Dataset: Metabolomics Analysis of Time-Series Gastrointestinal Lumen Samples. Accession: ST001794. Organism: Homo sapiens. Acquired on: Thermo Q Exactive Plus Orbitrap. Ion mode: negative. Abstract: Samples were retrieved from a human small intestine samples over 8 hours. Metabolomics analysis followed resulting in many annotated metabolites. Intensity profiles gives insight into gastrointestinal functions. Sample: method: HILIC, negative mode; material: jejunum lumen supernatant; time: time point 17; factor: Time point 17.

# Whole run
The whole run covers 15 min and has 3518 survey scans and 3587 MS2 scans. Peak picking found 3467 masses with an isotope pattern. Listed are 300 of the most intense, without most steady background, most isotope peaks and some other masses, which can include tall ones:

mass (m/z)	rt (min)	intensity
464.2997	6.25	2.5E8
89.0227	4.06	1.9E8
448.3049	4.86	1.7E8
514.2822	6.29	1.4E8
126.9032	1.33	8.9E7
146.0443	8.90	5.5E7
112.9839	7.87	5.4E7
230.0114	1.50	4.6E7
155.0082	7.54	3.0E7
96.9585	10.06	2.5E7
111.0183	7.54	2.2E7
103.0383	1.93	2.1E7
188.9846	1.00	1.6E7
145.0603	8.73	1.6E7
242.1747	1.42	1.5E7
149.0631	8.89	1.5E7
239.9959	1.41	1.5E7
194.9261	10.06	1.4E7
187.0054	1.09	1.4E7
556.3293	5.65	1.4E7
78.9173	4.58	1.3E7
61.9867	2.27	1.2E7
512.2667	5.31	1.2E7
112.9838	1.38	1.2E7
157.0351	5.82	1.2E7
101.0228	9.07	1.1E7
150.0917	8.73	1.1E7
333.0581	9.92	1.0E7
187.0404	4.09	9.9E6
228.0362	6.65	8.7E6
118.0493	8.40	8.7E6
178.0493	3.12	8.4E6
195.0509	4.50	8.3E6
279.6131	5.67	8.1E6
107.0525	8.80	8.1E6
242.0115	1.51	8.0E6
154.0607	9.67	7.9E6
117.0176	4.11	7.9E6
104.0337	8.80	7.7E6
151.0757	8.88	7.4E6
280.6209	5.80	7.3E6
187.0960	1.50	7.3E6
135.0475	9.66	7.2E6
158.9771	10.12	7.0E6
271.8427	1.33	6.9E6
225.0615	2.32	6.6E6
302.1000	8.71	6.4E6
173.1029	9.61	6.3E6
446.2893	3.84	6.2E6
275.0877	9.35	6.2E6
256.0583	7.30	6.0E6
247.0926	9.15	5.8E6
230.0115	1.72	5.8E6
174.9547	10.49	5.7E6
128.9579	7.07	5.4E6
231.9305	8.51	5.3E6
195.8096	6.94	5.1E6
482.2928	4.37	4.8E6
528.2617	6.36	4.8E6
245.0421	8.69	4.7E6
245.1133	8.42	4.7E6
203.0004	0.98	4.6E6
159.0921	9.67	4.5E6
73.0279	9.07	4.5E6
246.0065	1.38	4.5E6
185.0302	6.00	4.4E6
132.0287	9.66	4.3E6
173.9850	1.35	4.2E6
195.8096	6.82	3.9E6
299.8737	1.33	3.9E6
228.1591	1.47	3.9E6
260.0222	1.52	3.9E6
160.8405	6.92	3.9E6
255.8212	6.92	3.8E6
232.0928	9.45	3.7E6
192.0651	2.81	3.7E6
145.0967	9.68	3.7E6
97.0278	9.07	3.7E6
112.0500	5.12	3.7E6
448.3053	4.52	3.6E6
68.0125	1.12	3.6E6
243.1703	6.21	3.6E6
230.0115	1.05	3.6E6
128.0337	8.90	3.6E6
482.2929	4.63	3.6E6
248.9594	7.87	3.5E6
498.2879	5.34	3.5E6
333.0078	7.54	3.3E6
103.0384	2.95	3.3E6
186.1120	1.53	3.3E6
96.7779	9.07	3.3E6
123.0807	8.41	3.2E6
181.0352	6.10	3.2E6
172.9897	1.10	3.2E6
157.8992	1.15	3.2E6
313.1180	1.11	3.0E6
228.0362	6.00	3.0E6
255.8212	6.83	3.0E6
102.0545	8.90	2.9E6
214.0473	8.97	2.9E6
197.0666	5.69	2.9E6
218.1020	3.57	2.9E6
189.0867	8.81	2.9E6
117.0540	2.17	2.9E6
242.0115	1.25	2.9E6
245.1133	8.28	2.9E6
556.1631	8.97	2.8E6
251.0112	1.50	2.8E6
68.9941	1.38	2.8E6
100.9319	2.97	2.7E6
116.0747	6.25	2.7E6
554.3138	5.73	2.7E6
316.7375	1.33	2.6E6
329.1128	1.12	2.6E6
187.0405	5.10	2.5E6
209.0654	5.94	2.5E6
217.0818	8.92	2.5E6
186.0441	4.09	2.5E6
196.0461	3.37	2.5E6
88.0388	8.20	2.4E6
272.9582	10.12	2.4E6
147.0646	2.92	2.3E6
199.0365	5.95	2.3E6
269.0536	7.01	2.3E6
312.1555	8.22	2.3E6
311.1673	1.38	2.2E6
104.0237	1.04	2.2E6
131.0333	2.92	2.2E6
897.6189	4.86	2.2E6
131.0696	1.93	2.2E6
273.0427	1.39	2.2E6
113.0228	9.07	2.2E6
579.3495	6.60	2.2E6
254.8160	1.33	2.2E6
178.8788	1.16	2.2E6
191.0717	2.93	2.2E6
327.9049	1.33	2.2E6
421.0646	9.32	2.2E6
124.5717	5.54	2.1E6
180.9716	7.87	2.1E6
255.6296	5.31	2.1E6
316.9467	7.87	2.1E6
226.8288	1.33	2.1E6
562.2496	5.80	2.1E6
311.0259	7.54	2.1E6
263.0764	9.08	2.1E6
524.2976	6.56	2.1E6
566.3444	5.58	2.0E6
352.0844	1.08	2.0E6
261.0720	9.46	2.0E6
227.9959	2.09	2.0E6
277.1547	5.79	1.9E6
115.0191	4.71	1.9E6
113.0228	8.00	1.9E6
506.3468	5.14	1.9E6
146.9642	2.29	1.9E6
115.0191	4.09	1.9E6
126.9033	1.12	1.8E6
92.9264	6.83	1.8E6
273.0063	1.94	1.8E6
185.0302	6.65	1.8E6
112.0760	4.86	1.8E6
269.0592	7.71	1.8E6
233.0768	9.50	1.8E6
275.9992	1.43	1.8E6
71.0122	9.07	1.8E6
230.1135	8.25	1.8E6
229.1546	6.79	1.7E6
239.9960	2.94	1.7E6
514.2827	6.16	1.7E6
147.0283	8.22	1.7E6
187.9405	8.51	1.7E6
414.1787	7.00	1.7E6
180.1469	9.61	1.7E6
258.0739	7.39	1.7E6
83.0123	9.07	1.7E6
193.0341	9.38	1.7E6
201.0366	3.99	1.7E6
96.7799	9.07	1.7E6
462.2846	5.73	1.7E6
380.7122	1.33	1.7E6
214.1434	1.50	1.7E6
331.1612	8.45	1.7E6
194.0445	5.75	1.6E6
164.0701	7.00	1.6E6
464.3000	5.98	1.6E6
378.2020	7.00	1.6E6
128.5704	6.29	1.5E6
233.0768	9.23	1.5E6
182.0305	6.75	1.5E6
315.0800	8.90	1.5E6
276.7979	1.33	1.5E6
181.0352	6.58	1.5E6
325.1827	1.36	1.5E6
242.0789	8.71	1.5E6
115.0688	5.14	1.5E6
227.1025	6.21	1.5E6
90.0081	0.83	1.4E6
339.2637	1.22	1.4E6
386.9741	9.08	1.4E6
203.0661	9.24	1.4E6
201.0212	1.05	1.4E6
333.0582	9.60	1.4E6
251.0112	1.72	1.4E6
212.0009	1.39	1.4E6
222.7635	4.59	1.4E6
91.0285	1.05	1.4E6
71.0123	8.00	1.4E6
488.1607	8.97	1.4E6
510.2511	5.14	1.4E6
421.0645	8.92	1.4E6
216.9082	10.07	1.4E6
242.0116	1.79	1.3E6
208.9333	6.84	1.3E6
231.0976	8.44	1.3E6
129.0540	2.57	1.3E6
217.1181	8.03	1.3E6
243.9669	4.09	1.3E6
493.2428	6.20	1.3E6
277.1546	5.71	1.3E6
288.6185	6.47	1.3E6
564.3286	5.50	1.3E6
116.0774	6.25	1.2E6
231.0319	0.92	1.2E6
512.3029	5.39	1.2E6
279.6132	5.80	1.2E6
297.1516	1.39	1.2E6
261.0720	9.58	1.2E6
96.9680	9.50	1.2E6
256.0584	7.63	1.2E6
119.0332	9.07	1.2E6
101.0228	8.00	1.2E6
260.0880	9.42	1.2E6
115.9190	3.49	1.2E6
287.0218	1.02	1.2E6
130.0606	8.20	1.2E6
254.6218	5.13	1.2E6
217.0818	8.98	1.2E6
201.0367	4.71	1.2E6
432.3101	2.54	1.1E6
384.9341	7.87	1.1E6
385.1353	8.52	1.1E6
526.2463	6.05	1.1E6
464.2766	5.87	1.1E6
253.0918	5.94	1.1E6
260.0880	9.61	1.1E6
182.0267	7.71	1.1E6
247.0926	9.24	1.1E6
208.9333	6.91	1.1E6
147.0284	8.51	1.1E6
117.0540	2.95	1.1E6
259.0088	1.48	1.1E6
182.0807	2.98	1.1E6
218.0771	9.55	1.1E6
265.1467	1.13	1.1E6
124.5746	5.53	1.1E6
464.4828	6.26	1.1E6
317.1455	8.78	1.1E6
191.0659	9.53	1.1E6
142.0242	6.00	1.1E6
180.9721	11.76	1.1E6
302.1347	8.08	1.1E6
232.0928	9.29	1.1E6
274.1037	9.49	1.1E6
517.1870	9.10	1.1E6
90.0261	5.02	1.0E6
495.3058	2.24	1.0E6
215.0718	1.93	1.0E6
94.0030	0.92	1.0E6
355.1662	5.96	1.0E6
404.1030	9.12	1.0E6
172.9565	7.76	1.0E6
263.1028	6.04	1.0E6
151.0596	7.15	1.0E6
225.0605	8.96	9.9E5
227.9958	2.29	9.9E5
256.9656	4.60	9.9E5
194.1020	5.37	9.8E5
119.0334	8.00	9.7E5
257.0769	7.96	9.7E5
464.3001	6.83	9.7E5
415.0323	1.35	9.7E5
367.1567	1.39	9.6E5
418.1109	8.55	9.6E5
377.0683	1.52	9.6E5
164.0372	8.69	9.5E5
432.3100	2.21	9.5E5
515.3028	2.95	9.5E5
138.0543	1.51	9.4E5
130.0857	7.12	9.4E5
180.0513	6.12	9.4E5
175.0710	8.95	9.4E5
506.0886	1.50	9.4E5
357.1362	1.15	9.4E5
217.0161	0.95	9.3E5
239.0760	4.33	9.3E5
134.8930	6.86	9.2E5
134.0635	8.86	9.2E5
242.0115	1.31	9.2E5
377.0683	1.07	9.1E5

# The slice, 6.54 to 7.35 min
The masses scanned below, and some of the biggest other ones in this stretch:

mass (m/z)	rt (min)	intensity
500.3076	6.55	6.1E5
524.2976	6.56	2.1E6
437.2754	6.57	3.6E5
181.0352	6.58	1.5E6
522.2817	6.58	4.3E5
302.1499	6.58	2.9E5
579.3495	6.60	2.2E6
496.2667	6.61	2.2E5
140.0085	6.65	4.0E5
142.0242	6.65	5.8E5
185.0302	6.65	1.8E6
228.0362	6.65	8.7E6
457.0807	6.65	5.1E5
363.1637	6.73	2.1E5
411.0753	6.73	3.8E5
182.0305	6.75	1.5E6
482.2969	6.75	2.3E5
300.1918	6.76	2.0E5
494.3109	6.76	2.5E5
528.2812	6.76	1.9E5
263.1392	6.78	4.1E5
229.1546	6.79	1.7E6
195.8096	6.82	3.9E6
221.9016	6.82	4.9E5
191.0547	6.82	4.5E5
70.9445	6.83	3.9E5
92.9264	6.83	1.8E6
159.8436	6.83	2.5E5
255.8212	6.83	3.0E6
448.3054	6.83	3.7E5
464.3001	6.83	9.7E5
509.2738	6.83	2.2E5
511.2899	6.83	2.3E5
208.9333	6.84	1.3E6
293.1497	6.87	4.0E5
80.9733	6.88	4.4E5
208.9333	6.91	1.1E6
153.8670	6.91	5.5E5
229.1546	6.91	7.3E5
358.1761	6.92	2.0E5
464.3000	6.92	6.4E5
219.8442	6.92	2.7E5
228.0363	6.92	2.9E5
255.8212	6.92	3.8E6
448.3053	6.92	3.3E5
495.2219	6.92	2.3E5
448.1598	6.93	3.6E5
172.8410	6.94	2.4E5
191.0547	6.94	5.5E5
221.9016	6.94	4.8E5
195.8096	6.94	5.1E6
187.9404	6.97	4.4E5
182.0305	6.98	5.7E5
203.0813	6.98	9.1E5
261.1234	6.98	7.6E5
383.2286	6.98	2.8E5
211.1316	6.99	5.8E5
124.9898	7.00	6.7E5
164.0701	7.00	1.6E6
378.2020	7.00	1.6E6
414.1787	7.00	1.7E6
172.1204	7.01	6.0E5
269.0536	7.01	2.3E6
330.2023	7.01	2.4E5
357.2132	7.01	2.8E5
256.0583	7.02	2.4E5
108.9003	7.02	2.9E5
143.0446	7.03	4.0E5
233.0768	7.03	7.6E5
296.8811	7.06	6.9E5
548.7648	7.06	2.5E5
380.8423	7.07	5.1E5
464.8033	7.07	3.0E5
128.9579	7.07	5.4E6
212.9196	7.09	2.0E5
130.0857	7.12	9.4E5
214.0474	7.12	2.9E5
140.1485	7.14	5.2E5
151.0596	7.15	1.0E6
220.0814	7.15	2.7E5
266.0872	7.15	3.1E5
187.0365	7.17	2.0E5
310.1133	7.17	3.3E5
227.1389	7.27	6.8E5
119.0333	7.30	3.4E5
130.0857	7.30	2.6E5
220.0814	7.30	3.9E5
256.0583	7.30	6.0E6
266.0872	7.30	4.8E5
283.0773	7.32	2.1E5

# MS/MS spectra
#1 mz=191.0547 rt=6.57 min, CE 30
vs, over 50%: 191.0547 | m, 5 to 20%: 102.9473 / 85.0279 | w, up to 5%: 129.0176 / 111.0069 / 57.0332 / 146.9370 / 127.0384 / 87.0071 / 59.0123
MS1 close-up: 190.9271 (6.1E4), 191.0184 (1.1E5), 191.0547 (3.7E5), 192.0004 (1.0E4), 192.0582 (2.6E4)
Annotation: Ion formula C7H11O6-; adduct and structure open. Class: Organooxygen compounds.
Peaks: 191.0547: C7H11O6- precursor | 129.0176: C5H5O4- (C2H6O2 lost) | 127.0384: C6H7O3- (CH2O2 + H2O lost) | 111.0069: C5H3O3- | 87.0071: C3H3O3- | 85.0279: C4H5O2- | 59.0123: C2H3O2- | 57.0332: C3H5O-

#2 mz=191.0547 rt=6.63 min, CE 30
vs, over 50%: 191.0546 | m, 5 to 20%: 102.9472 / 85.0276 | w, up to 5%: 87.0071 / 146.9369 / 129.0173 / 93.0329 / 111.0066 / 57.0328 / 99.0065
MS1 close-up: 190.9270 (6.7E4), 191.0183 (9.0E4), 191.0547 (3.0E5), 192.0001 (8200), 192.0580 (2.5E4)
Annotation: Ion formula C7H11O6-; adduct and structure open. Class: Organooxygen compounds.
Peaks: 191.0546: C7H11O6- precursor | 129.0173: C5H5O4- (C2H6O2 lost) | 111.0066: C5H3O3- | 99.0065: C4H3O3- (C3H8O3 lost) | 93.0329: C6H5O- | 87.0071: C3H3O3- | 85.0276: C4H5O2- | 57.0328: C3H5O-

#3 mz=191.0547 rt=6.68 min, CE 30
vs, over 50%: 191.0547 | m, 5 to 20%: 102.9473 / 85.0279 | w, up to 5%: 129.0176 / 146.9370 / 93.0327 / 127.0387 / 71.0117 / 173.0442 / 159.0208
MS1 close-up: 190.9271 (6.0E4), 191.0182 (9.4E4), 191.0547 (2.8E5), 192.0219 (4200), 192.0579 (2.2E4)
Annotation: Ion formula C7H11O6-; adduct and structure open. Class: Organooxygen compounds.
Peaks: 191.0547: C7H11O6- precursor | 173.0442: C7H9O5- (H2O lost) | 129.0176: C5H5O4- (C2H6O2 lost) | 127.0387: C6H7O3- (CH2O2 + H2O lost) | 93.0327: C6H5O- | 85.0279: C4H5O2- | 71.0117: C3H3O2-

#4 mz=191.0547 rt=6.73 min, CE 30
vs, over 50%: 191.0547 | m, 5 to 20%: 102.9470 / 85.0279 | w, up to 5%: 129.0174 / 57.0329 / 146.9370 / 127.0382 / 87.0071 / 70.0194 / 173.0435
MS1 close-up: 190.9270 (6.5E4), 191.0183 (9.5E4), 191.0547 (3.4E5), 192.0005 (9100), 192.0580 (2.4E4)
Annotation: Ion formula C7H11O6-; adduct and structure open. Class: Organooxygen compounds.
Peaks: 191.0547: C7H11O6- precursor | 173.0435: C7H9O5- (H2O lost) | 129.0174: C5H5O4- (C2H6O2 lost) | 127.0382: C6H7O3- (CH2O2 + H2O lost) | 87.0071: C3H3O3- | 85.0279: C4H5O2- | 57.0329: C3H5O-

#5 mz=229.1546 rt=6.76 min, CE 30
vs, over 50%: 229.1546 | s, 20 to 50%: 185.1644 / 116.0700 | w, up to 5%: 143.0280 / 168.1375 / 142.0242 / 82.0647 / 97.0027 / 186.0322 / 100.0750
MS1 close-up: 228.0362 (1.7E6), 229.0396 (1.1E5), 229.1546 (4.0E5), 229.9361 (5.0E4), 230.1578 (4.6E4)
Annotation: Likely formula C11H22N2O3 ([M-H]-, ion C11H21N2O3-). Class: Carboxylic acids and derivatives.
Candidates for C11H22N2O3 [M-H]-, with the chance of each: Leucylvaline, CC(C)CC(N)C(=O)NC(C(=O)O)C(C)C 0.26 | H-Ile-Val-OH, CCC(C)C(N)C(=O)NC(C(=O)O)C(C)C 0.12 | something else 0.62
Peaks: 229.1546: C11H21N2O3- precursor | 185.1644: C10H21N2O- (CO2 lost) | 168.1375: C10H18NO- (CH3NO2 lost) | 116.0700: C5H10NO2- | 82.0647: C5H8N-

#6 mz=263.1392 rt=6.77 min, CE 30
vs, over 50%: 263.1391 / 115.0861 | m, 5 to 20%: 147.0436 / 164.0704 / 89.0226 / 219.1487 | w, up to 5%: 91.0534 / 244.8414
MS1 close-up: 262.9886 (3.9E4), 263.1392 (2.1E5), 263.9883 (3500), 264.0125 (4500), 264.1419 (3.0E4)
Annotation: Neutral formula C14H20N2O3 ([M-H]-); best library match Valylphenylalanine, SMILES CC(C)C(N)C(=O)NC(Cc1ccccc1)C(=O)O. A positional isomer or stereoisomer could give the same spectrum.
Peaks: 263.1391: C14H19N2O3- precursor | 219.1487: C13H19N2O- (CO2 lost) | 164.0704: C9H10NO2- (*NC(Cc1ccccc1)C(=O)O) | 147.0436: C9H7O2- (*C(Cc1ccccc1)C(=O)O) | 115.0861: C5H11N2O- (*NC(=O)C(N)C(C)C) | 91.0534: C7H7- (*Cc1ccccc1)

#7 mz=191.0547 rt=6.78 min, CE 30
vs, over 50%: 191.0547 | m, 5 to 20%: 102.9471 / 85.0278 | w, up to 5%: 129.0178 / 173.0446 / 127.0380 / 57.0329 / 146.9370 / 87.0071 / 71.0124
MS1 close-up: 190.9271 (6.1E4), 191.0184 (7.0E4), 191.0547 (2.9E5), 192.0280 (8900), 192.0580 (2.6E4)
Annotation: Ion formula C7H11O6-; adduct and structure open. Class: Organooxygen compounds.
Peaks: 191.0547: C7H11O6- precursor | 173.0446: C7H9O5- (H2O lost) | 129.0178: C5H5O4- (C2H6O2 lost) | 127.0380: C6H7O3- (CH2O2 + H2O lost) | 87.0071: C3H3O3- | 85.0278: C4H5O2- | 71.0124: C3H3O2- | 57.0329: C3H5O-

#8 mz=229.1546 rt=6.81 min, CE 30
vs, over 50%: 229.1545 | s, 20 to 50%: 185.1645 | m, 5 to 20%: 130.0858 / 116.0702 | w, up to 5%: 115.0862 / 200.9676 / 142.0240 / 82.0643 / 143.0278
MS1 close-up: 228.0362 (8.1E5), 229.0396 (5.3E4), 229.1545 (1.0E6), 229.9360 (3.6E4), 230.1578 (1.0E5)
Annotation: Likely formula C11H22N2O3 ([M-H]-, ion C11H21N2O3-). Class: Carboxylic acids and derivatives.
Candidates for C11H22N2O3 [M-H]-, with the chance of each: Valylleucine, CC(C)CC(NC(=O)C(N)C(C)C)C(=O)O 0.24 | ValylIsoleucine, CCC(C)C(NC(=O)C(N)C(C)C)C(=O)O 0.15 | Leucylvaline, CC(C)CC(N)C(=O)NC(C(=O)O)C(C)C 0.03 | something else 0.58
Peaks: 229.1545: C11H21N2O3- precursor | 185.1645: C10H21N2O- (CO2 lost) | 130.0858: C6H12NO2- (C5H9NO lost) | 116.0702: C5H10NO2-

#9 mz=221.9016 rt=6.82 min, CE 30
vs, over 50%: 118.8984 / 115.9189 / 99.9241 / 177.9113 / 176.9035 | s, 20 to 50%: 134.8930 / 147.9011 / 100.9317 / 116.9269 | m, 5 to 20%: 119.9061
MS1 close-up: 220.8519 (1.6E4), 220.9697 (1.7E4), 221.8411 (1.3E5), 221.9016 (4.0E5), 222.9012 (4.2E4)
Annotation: Reads as inorganic or metal-containing ion.

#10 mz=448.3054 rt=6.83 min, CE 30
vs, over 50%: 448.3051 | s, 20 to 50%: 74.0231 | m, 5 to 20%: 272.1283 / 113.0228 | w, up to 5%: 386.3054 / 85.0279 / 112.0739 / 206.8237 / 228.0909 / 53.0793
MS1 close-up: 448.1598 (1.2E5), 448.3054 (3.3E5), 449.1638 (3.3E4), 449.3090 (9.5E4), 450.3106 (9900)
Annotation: Ion formula C26H42NO5-; adduct and structure open.
Peaks: 448.3051: C26H42NO5- precursor | 113.0228: C5H5O3- | 74.0231: C2H4NO2-

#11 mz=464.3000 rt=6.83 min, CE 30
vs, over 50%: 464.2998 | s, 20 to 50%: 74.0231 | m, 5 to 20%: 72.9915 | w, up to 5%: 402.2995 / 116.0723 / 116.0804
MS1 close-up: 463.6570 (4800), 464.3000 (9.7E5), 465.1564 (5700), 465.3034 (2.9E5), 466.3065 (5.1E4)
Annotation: [M-H]- of C26H43NO6; best candidate, uncertain: glycocholic acid, CC(CCC(=O)NCC(=O)O)C1CCC2C3C(O)CC4CC(O)CCC4(C)C3CC(O)C12C. Class: Steroids and steroid derivatives.
Candidates for C26H43NO6 [M-H]-, with the chance of each: glycocholic acid, CC(CCC(=O)NCC(=O)O)C1CCC2C3C(O)CC4CC(O)CCC4(C)C3CC(O)C12C 0.60 | glycohyocholic acid, CC(CCC(=O)NCC(=O)O)C1CCC2C3C(O)C(O)C4CC(O)CCC4(C)C3CCC12C 0.04 | something else 0.36
Peaks: 464.2998: C26H42NO6- precursor | 402.2995: C25H40NO3- (CH2O3 lost) | 74.0231: C2H4NO2- | 72.9915: C2HO3-

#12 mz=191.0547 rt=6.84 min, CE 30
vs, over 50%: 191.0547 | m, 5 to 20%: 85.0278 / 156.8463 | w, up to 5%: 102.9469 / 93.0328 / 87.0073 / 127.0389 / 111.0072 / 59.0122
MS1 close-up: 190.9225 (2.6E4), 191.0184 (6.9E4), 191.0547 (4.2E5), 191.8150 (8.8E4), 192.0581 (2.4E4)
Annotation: [M-H]- of C7H12O6, probably Quinic acid, O=C(O)C1(O)CC(O)C(O)C(O)C1. Class: Organooxygen compounds.
Candidates for C7H12O6 [M-H]-, with the chance of each: Quinic acid, O=C(O)C1(O)CC(O)C(O)C(O)C1 0.71 | 2,4,5-trihydroxy-6-methyloxane-2-carboxylic acid, CC1OC(O)(C(=O)O)CC(O)C1O 0.03 | something else 0.26
Peaks: 191.0547: C7H11O6- precursor | 127.0389: C6H7O3- (CH2O2 + H2O lost) | 111.0072: C5H3O3- | 93.0328: C6H5O- | 87.0073: C3H3O3- | 85.0278: C4H5O2- | 59.0122: C2H3O2- acetate or sugar cross-ring ion

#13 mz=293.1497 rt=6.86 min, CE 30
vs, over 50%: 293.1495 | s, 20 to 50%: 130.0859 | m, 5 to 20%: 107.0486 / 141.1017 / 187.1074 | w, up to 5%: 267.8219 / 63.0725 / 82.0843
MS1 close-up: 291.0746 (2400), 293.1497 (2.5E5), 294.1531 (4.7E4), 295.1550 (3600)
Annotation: Tentatively H-Tyr-Leu-OH, CC(C)CC(NC(=O)C(N)Cc1ccc(O)cc1)C(=O)O or a related isomer (C15H22N2O4, [M-H]-). Class: Carboxylic acids and derivatives.
Peaks: 293.1495: C15H21N2O4- precursor | 187.1074: C8H15N2O3- | 141.1017: C7H13N2O- | 130.0859: C6H12NO2- | 107.0486: C7H7O-

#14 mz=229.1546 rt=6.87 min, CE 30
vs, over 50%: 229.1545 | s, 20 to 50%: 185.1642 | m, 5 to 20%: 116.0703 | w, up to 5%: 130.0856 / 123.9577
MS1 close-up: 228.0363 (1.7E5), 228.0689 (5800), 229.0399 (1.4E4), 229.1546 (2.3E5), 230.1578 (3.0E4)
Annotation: Likely formula C11H22N2O3 ([M-H]-, ion C11H21N2O3-).
Candidates for C11H22N2O3 [M-H]-, with the chance of each: Leucylvaline, CC(C)CC(N)C(=O)NC(C(=O)O)C(C)C 0.27 | H-Ile-Val-OH, CCC(C)C(N)C(=O)NC(C(=O)O)C(C)C 0.12 | something else 0.61
Peaks: 229.1545: C11H21N2O3- precursor | 185.1642: C10H21N2O- (CO2 lost) | 130.0856: C6H12NO2- (C5H9NO lost) | 116.0703: C5H10NO2-

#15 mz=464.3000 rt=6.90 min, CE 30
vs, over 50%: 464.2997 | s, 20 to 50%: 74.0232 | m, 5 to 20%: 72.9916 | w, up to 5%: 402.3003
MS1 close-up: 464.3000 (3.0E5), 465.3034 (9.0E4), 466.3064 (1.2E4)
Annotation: [M-H]- of C26H43NO6; best candidate, uncertain: glycocholic acid, CC(CCC(=O)NCC(=O)O)C1CCC2C3C(O)CC4CC(O)CCC4(C)C3CC(O)C12C. Class: Steroids and steroid derivatives.
Candidates for C26H43NO6 [M-H]-, with the chance of each: glycocholic acid, CC(CCC(=O)NCC(=O)O)C1CCC2C3C(O)CC4CC(O)CCC4(C)C3CC(O)C12C 0.60 | glycohyocholic acid, CC(CCC(=O)NCC(=O)O)C1CCC2C3C(O)C(O)C4CC(O)CCC4(C)C3CCC12C 0.04 | something else 0.36
Peaks: 464.2997: C26H42NO6- precursor | 402.3003: C25H40NO3- (CH2O3 lost) | 74.0232: C2H4NO2- | 72.9916: C2HO3-

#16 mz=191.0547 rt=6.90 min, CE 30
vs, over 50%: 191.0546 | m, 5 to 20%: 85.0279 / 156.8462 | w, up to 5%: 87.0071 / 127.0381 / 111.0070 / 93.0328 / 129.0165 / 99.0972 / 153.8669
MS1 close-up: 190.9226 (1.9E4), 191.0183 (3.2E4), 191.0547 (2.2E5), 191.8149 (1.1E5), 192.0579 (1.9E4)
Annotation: [M-H]- of C7H12O6, probably Quinic acid, O=C(O)C1(O)CC(O)C(O)C(O)C1. Class: Organooxygen compounds.
Candidates for C7H12O6 [M-H]-, with the chance of each: Quinic acid, O=C(O)C1(O)CC(O)C(O)C(O)C1 0.70 | 2,4,5-trihydroxy-6-methyloxane-2-carboxylic acid, CC1OC(O)(C(=O)O)CC(O)C1O 0.03 | something else 0.27
Peaks: 191.0546: C7H11O6- precursor | 127.0381: C6H7O3- (CH2O2 + H2O lost) | 111.0070: C5H3O3- | 93.0328: C6H5O- | 87.0071: C3H3O3- | 85.0279: C4H5O2-

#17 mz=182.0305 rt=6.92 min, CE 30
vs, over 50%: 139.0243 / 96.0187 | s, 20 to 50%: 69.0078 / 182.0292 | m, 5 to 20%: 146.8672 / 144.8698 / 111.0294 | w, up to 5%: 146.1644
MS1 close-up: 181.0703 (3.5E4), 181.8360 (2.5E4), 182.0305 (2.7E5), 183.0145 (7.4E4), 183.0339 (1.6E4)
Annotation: Likely formula C5H5N5O3 ([M-H]-, ion C5H4N5O3-).
Candidates for C5H5N5O3 [M-H]-, with the chance of each: Spiroiminodihydantoin, NC1=NC2(NC(=O)NC2=O)C(=O)N1 0.21 | 5-amino-3,7-dihydropurine-2,6,8-trione, NC12NC(=O)N=C1NC(=O)NC2=O 0.09 | 2-amino-4-hydroxy-1,9-dihydropurine-6,8-dione, NC1=NC2(O)NC(=O)N=C2C(=O)N1 0.06 | something else 0.64
Peaks: 182.0292: C5H4N5O3- precursor | 139.0243: C4H3N4O2- (HNCO lost) | 96.0187: C3H2N3O- (C2H2N2O2 lost) | 69.0078: C2HN2O-

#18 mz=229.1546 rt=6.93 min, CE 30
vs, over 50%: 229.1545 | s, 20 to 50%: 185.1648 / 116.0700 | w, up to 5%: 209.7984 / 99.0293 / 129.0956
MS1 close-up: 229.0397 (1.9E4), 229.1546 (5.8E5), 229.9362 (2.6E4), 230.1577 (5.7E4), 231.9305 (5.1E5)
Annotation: Likely formula C11H22N2O3 ([M-H]-, ion C11H21N2O3-). Class: Carboxylic acids and derivatives.
Candidates for C11H22N2O3 [M-H]-, with the chance of each: Leucylvaline, CC(C)CC(N)C(=O)NC(C(=O)O)C(C)C 0.23 | H-Ile-Val-OH, CCC(C)C(N)C(=O)NC(C(=O)O)C(C)C 0.06 | something else 0.71
Peaks: 229.1545: C11H21N2O3- precursor | 185.1648: C10H21N2O- (CO2 lost) | 116.0700: C5H10NO2-

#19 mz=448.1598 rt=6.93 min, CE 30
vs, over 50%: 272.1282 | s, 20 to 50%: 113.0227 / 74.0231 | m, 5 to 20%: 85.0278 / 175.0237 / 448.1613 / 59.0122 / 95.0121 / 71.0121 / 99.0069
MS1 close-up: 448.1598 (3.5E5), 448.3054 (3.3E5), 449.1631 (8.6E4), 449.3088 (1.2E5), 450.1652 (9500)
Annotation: Likely formula C22H27NO9 ([M-H]-, ion C22H26NO9-).
Candidates for C22H27NO9 [M-H]-, with the chance of each: CN1CCC23C=CC(O)CC2Oc2c(OC4OC(C(=O)O)C(O)C(O)C4O)ccc(c23)C1 0.18 | O=C(O)C1OC(Oc2ccc3c4c2OC2C(O)CCC5C(C3)NCCC452)C(O)C(O)C1O 0.18 | O=C(O)C1OC(Oc2cc(C=CC=CC(=O)N3CCCCC3)ccc2O)C(O)C(O)C1O 0.07 | something else 0.57
Peaks: 448.1613: C22H26NO9- precursor | 272.1282: C16H18NO3- | 175.0237: C6H7O6- | 113.0227: C5H5O3- | 99.0069: C4H3O3- | 95.0121: C5H3O2- | 85.0278: C4H5O2- | 74.0231: C2H4NO2- | 71.0121: C3H3O2- | 59.0122: C2H3O2-

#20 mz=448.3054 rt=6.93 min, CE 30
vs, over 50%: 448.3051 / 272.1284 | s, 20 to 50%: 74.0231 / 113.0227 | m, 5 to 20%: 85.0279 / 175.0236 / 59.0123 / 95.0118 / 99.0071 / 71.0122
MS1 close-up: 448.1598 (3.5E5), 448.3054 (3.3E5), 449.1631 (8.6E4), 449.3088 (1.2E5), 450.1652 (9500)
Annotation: Ion formula C26H42NO5-; adduct and structure open. Class: Steroids and steroid derivatives. The spectrum may be mixed.
Peaks: 448.3051: C26H42NO5- precursor | 113.0227: C5H5O3- | 99.0071: C4H3O3- | 95.0118: C5H3O2- | 85.0279: C4H5O2- | 74.0231: C2H4NO2- | 71.0122: C3H3O2- | 59.0123: C2H3O2-

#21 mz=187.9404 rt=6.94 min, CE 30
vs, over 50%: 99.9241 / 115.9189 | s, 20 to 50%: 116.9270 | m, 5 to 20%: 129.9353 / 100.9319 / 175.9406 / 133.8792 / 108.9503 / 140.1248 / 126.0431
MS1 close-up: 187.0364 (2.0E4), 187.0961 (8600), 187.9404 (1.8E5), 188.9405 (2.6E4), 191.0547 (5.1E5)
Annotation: Reads as inorganic or metal-containing ion.

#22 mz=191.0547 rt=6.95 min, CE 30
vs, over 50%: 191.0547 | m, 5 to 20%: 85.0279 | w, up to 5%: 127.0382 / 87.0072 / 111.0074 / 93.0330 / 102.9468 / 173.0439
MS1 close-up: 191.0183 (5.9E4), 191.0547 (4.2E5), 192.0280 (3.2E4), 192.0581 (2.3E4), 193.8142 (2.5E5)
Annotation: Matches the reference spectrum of Quinic acid. Formula C7H12O6, ion [M-H]-, structure O=C(O)C1(O)CC(O)C(O)C(O)C1.
Peaks: 191.0547: C7H11O6- precursor | 173.0439: C7H9O5- (H2O lost) | 127.0382: C6H7O3- (CH2O2 + H2O lost) | 93.0330: C6H5O- | 87.0072: C3H3O3- | 85.0279: C4H5O2-

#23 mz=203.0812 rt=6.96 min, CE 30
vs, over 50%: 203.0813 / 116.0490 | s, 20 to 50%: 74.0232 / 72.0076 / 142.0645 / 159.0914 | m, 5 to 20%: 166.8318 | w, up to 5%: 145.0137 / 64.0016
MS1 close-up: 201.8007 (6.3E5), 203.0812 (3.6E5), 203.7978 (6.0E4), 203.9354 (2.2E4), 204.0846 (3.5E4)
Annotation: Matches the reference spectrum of Tryptophan. Formula C11H12N2O2, ion [M-H]-, structure NC(Cc1c[nH]c2ccccc12)C(=O)O.
Peaks: 203.0813: C11H11N2O2- precursor | 159.0914: C10H11N2- (CO2 lost) | 142.0645: C10H8N- (CH3NO2 lost) | 116.0490: C8H6N- (*c1c[nH]c2ccccc12) | 74.0232: C2H4NO2- glycinate | 72.0076: C2H2NO2-

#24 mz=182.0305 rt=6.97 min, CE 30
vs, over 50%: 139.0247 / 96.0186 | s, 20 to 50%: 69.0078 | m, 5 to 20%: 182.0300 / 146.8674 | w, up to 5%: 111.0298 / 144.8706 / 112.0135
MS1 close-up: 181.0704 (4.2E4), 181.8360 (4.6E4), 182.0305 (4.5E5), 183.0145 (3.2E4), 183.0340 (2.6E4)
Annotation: Likely formula C5H5N5O3 ([M-H]-, ion C5H4N5O3-).
Candidates for C5H5N5O3 [M-H]-, with the chance of each: Spiroiminodihydantoin, NC1=NC2(NC(=O)NC2=O)C(=O)N1 0.21 | 5-amino-3,7-dihydropurine-2,6,8-trione, NC12NC(=O)N=C1NC(=O)NC2=O 0.09 | 2-amino-4-hydroxy-1,9-dihydropurine-6,8-dione, NC1=NC2(O)NC(=O)N=C2C(=O)N1 0.06 | something else 0.64
Peaks: 182.0300: C5H4N5O3- precursor | 139.0247: C4H3N4O2- (HNCO lost) | 112.0135: C3H2N3O2- (C2H2N2O lost) | 96.0186: C3H2N3O- (C2H2N2O2 lost) | 69.0078: C2HN2O-

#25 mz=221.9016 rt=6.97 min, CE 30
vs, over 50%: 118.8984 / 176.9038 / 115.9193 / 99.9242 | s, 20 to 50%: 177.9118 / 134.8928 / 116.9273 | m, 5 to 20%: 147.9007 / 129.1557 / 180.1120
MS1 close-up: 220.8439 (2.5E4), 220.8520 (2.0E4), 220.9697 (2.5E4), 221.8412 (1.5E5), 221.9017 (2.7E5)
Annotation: Reads as inorganic or metal-containing ion.

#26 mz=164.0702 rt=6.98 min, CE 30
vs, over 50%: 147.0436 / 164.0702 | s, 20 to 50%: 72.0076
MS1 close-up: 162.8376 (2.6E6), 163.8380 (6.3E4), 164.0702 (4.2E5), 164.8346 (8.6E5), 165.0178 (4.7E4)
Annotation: Likely formula C9H11NO2 ([M-H]-, ion C9H10NO2-).
Candidates for C9H11NO2 [M-H]-, with the chance of each: Phenylalanine, NC(Cc1ccccc1)C(=O)O 0.32 | something else 0.68
Peaks: 164.0702: C9H10NO2- precursor | 147.0436: C9H7O2- (NH3 lost) | 72.0076: C2H2NO2- (C7H8 lost)

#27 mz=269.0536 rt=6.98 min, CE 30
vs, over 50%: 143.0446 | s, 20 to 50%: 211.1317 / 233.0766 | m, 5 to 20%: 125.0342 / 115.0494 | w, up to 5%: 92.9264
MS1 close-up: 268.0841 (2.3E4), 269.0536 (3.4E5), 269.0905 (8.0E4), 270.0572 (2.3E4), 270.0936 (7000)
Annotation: Likely formula C8H14N2O6 ([M+Cl]-, ion C8H14ClN2O6-).
Candidates for C8H14N2O6 [M+Cl]-, with the chance of each: O=CNCC(=O)NC1OC(CO)C(O)C1O 0.25 | O=CNCC(=O)NC1OCC(O)C(O)C1O (in silico) 0.10 | NC(=O)CN(C=O)C1OC(CO)C(O)C1O 0.06 | something else 0.59
Peaks: 233.0766: C8H13N2O6- (HCl lost) | 143.0446: C5H7N2O3- | 125.0342: C5H5N2O2- | 115.0494: C4H7N2O2-

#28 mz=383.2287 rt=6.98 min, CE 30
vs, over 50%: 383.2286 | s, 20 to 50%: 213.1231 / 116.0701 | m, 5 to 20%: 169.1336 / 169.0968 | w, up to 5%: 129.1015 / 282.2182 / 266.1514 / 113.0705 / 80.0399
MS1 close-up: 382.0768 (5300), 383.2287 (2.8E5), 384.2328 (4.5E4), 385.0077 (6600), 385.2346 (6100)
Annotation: Ion formula C18H31N4O5-; adduct and structure open. Class: Polypeptides.
Peaks: 383.2286: C18H31N4O5- precursor | 213.1231: C10H17N2O3- | 169.1336: C9H17N2O- | 169.0968: C8H13N2O2- | 129.1015: C6H13N2O- | 116.0701: C5H10NO2- | 113.0705: C5H9N2O-

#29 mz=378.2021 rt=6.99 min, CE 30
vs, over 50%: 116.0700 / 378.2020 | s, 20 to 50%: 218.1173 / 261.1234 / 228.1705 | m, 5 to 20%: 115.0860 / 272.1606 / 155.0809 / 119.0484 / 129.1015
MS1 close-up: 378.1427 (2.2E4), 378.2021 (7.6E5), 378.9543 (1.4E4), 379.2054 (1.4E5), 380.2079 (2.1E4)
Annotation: Ion formula C19H28N3O5-; adduct and structure open.
Peaks: 378.2020: C19H28N3O5- precursor | 261.1234: C14H17N2O3- | 218.1173: C13H16NO2- | 155.0809: C7H11N2O2- | 129.1015: C6H13N2O- | 119.0484: C8H7O- | 116.0700: C5H10NO2- | 115.0860: C5H11N2O-

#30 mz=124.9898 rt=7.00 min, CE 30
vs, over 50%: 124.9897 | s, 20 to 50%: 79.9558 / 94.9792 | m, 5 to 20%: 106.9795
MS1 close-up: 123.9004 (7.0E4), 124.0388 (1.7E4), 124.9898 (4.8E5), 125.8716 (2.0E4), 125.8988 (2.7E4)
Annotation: Reads as inorganic or metal-containing ion.

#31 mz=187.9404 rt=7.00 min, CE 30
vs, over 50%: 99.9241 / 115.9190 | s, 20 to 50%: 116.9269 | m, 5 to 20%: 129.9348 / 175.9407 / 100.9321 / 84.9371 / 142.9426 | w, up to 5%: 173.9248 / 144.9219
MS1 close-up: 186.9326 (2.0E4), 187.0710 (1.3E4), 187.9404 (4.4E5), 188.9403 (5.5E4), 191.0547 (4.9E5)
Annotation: Reads as inorganic or metal-containing ion.

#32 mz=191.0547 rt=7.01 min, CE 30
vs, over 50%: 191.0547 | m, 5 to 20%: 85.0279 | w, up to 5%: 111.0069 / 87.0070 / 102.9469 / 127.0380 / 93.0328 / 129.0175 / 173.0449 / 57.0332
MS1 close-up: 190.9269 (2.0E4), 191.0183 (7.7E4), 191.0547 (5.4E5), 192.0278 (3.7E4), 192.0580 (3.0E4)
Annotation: [M-H]- of C7H12O6. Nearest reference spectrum Quinic acid, O=C(O)C1(O)CC(O)C(O)C(O)C1; the fit is partial, so an isomer is as likely.
Peaks: 191.0547: C7H11O6- precursor | 173.0449: C7H9O5- (H2O lost) | 127.0380: C6H7O3- (CH2O2 + H2O lost) | 93.0328: C6H5O- | 87.0070: C3H3O3- | 85.0279: C4H5O2-

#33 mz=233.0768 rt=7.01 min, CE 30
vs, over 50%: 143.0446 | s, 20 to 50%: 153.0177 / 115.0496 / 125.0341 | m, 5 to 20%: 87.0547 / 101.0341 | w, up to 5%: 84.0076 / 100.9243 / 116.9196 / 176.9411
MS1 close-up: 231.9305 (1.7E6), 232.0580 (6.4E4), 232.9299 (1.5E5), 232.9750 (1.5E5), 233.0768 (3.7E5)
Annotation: [M-H]- of C8H14N2O6; best candidate, uncertain: O=CNCC(=O)NC1OC(CO)C(O)C1O. Class: Carboxylic acids and derivatives.
Candidates for C8H14N2O6 [M-H]-, with the chance of each: O=CNCC(=O)NC1OC(CO)C(O)C1O 0.51 | NC(=O)CN(C=O)C1OC(CO)C(O)C1O 0.03 | O=CNCC(=O)NC1OCC(O)C(O)C1O (in silico) 0.03 | something else 0.43
Peaks: 153.0177: C7H5O4- | 143.0446: C5H7N2O3- (C3H6O3 lost) | 125.0341: C5H5N2O2- | 115.0496: C4H7N2O2- | 101.0341: C3H5N2O2- | 87.0547: C3H7N2O- | 84.0076: C3H2NO2-

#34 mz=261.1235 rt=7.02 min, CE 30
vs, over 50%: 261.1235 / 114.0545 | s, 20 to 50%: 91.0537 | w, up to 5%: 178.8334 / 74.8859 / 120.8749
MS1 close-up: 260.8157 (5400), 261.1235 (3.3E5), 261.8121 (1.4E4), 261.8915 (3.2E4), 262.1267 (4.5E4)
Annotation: Likely formula C14H18N2O3 ([M-H]-, ion C14H17N2O3-). Class: Carboxylic acids and derivatives.
Candidates for C14H18N2O3 [M-H]-, with the chance of each: 2-[(3-amino-2-phenylpropanoyl)amino]pent-4-enoic acid, C=CCC(NC(=O)C(CN)c1ccccc1)C(=O)O 0.05 | 1-(2-phenylethylcarbamoyl)pyrrolidine-2-carboxylic acid, O=C(O)C1CCCN1C(=O)NCCc1ccccc1 0.05 | something else 0.90
Peaks: 261.1235: C14H17N2O3- precursor | 114.0545: C5H8NO2- | 91.0537: C7H7-

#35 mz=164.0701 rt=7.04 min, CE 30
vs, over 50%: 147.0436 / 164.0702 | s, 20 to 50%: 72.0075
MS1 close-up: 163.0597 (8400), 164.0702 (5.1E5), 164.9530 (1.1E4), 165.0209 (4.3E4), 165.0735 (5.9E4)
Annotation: Likely formula C9H11NO2 ([M-H]-, ion C9H10NO2-).
Peaks: 164.0702: C9H10NO2- precursor | 147.0436: C9H7O2- (NH3 lost) | 72.0075: C2H2NO2- (C7H8 lost)

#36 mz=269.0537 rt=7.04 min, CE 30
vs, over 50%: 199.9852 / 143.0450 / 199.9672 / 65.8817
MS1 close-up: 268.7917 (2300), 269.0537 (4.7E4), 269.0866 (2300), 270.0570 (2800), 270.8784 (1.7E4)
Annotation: Reads as inorganic or metal-containing ion.

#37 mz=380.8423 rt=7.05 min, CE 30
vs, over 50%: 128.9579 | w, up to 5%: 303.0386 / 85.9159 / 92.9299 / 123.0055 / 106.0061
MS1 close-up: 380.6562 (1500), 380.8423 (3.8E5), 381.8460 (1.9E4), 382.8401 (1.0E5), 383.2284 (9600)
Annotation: Reads as inorganic or metal-containing ion.

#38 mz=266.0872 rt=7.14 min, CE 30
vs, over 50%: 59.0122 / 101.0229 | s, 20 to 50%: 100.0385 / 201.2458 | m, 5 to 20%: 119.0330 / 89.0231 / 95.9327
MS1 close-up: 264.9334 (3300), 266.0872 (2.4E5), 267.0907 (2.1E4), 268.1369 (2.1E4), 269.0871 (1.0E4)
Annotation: Ion formula C9H16NO8-; adduct and structure open. Class: Organooxygen compounds.
Peaks: 119.0330: C4H7O4- | 101.0229: C4H5O3- | 100.0385: C4H6NO2- | 89.0231: C3H5O3- | 59.0122: C2H3O2-

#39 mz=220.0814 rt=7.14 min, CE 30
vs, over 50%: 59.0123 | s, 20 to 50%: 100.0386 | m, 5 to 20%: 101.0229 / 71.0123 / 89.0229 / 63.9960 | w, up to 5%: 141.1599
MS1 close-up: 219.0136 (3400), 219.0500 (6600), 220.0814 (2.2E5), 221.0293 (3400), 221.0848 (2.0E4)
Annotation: Neutral formula C8H15NO6 ([M-H]-); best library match N-acetylglucosamine, SMILES CC(O)=NC1C(O)OC(CO)C(O)C1O. The isomer N-Acetyl-D-Mannosamine (CC(=O)NC(C=O)C(O)C(O)C(O)CO) fits about as well. Class: Organic oxygen compounds > Organooxygen compounds.
Peaks: 101.0229: C4H5O3- | 100.0386: C4H6NO2- | 89.0229: C3H5O3- | 59.0123: C2H3O2-

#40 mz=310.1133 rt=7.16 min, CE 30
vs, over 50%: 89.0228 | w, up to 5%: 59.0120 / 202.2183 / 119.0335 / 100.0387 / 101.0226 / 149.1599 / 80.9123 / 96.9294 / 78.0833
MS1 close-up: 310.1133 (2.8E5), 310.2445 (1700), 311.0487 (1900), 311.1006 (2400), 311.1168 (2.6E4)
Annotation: Tentative composition C11H20NO9-.
Peaks: 89.0228: C3H5O3- | 59.0120: C2H3O2-

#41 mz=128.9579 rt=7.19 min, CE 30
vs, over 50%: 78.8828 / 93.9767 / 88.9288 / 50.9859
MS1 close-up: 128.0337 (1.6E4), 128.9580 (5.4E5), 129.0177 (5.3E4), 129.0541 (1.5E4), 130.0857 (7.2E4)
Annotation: Tentative composition C3HN2S2-. Some main peaks are unassigned, so the spectrum may be mixed.

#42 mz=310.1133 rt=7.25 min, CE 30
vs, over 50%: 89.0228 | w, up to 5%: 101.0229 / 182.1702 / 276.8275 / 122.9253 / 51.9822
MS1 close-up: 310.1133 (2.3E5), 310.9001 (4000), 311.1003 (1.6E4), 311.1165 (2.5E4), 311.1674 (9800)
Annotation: Small ions: 89.0228 C3H5O3-. Commonly read as 89.0228 (lactate), though other structures fit. Ranked ion formulas (unconfirmed): C11H20NO9-, score 0.71. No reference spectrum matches.

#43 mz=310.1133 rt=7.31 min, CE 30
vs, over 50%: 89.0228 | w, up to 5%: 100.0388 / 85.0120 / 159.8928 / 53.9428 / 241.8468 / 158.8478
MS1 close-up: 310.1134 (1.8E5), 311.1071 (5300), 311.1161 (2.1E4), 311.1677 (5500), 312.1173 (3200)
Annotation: Tentative composition C11H20NO9-.
Candidates for C9H17NO7 [M+CH3COO]-, with the chance of each: CC(OC(C(N)C=O)C(O)C(O)CO)C(=O)O 0.16 | Muramic acid, CC(OC1C(N)C(O)OC(CO)C1O)C(=O)O 0.03 | something else 0.81
Peaks: 89.0228: C3H5O3-

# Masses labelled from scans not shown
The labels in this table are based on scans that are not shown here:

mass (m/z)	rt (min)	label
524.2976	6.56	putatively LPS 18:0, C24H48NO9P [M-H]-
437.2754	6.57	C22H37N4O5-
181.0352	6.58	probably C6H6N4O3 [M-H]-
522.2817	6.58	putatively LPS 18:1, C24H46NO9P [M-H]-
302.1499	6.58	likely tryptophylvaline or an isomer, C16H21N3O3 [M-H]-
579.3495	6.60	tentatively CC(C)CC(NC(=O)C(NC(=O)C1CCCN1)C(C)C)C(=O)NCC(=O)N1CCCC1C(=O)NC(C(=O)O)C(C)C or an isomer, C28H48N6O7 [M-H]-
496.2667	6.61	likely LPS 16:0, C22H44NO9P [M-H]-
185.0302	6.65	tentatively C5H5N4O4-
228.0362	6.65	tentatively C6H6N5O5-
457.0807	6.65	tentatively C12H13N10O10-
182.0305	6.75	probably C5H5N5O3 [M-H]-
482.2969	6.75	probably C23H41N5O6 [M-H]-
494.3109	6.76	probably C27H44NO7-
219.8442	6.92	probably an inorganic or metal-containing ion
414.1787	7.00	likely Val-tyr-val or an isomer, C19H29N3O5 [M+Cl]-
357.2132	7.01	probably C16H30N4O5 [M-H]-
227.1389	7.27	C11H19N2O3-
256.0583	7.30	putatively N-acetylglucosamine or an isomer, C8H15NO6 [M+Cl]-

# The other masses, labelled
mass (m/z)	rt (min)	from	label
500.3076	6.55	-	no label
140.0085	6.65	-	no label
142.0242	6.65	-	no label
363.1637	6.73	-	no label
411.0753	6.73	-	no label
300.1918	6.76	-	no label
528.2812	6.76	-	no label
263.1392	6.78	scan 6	putatively Valylphenylalanine, C14H20N2O3 [M-H]-
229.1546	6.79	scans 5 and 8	probably C11H22N2O3 [M-H]-
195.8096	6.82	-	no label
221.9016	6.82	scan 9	probably an inorganic or metal-containing ion
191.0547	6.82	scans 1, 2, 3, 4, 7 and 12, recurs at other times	likely Quinic acid, C7H12O6 [M-H]- (perhaps background, or a peak's tail)
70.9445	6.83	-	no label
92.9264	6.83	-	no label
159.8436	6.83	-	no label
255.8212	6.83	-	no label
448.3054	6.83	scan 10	C26H42NO5-
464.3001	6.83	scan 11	tentatively glycocholic acid, C26H43NO6 [M-H]-
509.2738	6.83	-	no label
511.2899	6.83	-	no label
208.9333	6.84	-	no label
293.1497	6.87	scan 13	tentatively H-Tyr-Leu-OH or an isomer, C15H22N2O4 [M-H]-
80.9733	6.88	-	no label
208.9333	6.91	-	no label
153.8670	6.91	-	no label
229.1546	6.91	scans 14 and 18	probably C11H22N2O3 [M-H]-
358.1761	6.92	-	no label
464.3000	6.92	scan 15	tentatively glycocholic acid, C26H43NO6 [M-H]-
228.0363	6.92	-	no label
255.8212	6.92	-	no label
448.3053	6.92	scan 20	C26H42NO5- (the spectrum may be mixed)
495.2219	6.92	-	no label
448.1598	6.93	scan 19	probably C22H27NO9 [M-H]-
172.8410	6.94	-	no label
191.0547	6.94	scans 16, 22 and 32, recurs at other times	likely Quinic acid, C7H12O6 [M-H]- (perhaps background, or a peak's tail)
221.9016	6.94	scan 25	probably an inorganic or metal-containing ion
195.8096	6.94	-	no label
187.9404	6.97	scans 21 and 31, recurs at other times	probably an inorganic or metal-containing ion (perhaps background, or a peak's tail)
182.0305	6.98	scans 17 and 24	probably C5H5N5O3 [M-H]-
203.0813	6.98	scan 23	putatively Tryptophan, C11H12N2O2 [M-H]-
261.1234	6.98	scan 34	probably C14H18N2O3 [M-H]-
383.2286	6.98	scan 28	C18H31N4O5-
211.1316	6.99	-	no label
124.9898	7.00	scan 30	probably an inorganic or metal-containing ion
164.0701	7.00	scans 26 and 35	probably C9H11NO2 [M-H]-
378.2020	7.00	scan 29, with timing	probably [M-H]- of the molecule that gives 414.1787 (likely Val-tyr-val or an isomer)
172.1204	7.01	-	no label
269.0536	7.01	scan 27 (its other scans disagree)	probably C8H14N2O6 [M+Cl]-
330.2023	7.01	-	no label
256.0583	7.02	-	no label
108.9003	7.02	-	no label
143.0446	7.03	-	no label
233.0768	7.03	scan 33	tentatively O=CNCC(=O)NC1OC(CO)C(O)C1O, C8H14N2O6 [M-H]-
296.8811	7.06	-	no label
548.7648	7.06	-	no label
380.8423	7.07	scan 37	probably an inorganic or metal-containing ion
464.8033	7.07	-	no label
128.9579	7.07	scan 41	tentatively C3HN2S2- (the spectrum may be mixed)
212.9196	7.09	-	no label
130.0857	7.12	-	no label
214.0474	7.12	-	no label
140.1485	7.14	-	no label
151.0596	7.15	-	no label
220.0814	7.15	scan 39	putatively N-acetylglucosamine or an isomer, C8H15NO6 [M-H]-
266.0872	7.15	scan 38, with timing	probably [M+HCOO]- of the molecule that gives 220.0814 (putatively N-acetylglucosamine or an isomer)
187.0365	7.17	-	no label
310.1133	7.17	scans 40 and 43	tentatively C11H20NO9-
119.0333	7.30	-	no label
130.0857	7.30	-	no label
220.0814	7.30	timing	probably [M-H]- of the molecule that gives 256.0583 (putatively N-acetylglucosamine or an isomer)
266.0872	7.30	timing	probably [M+HCOO]- of the molecule that gives 256.0583 (putatively N-acetylglucosamine or an isomer)
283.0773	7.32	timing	probably [M+NO3]- of the molecule that gives 256.0583 (putatively N-acetylglucosamine or an isomer)

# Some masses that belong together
- At 7.00 min, 2 masses probably come from one molecule, likely Val-tyr-val or an isomer (C19H29N3O5): 414.1787 [M+Cl]- and 378.2020 [M-H]-.
- At 7.15 min, 2 masses probably come from one molecule, putatively N-acetylglucosamine or an isomer (C8H15NO6): 220.0814 [M-H]- and 266.0872 [M+HCOO]-.
- At 7.30 min, 4 masses probably come from one molecule, putatively N-acetylglucosamine or an isomer (C8H15NO6): 256.0583 [M+Cl]-, 220.0814 [M-H]-, 266.0872 [M+HCOO]- and 283.0773 [M+NO3]-.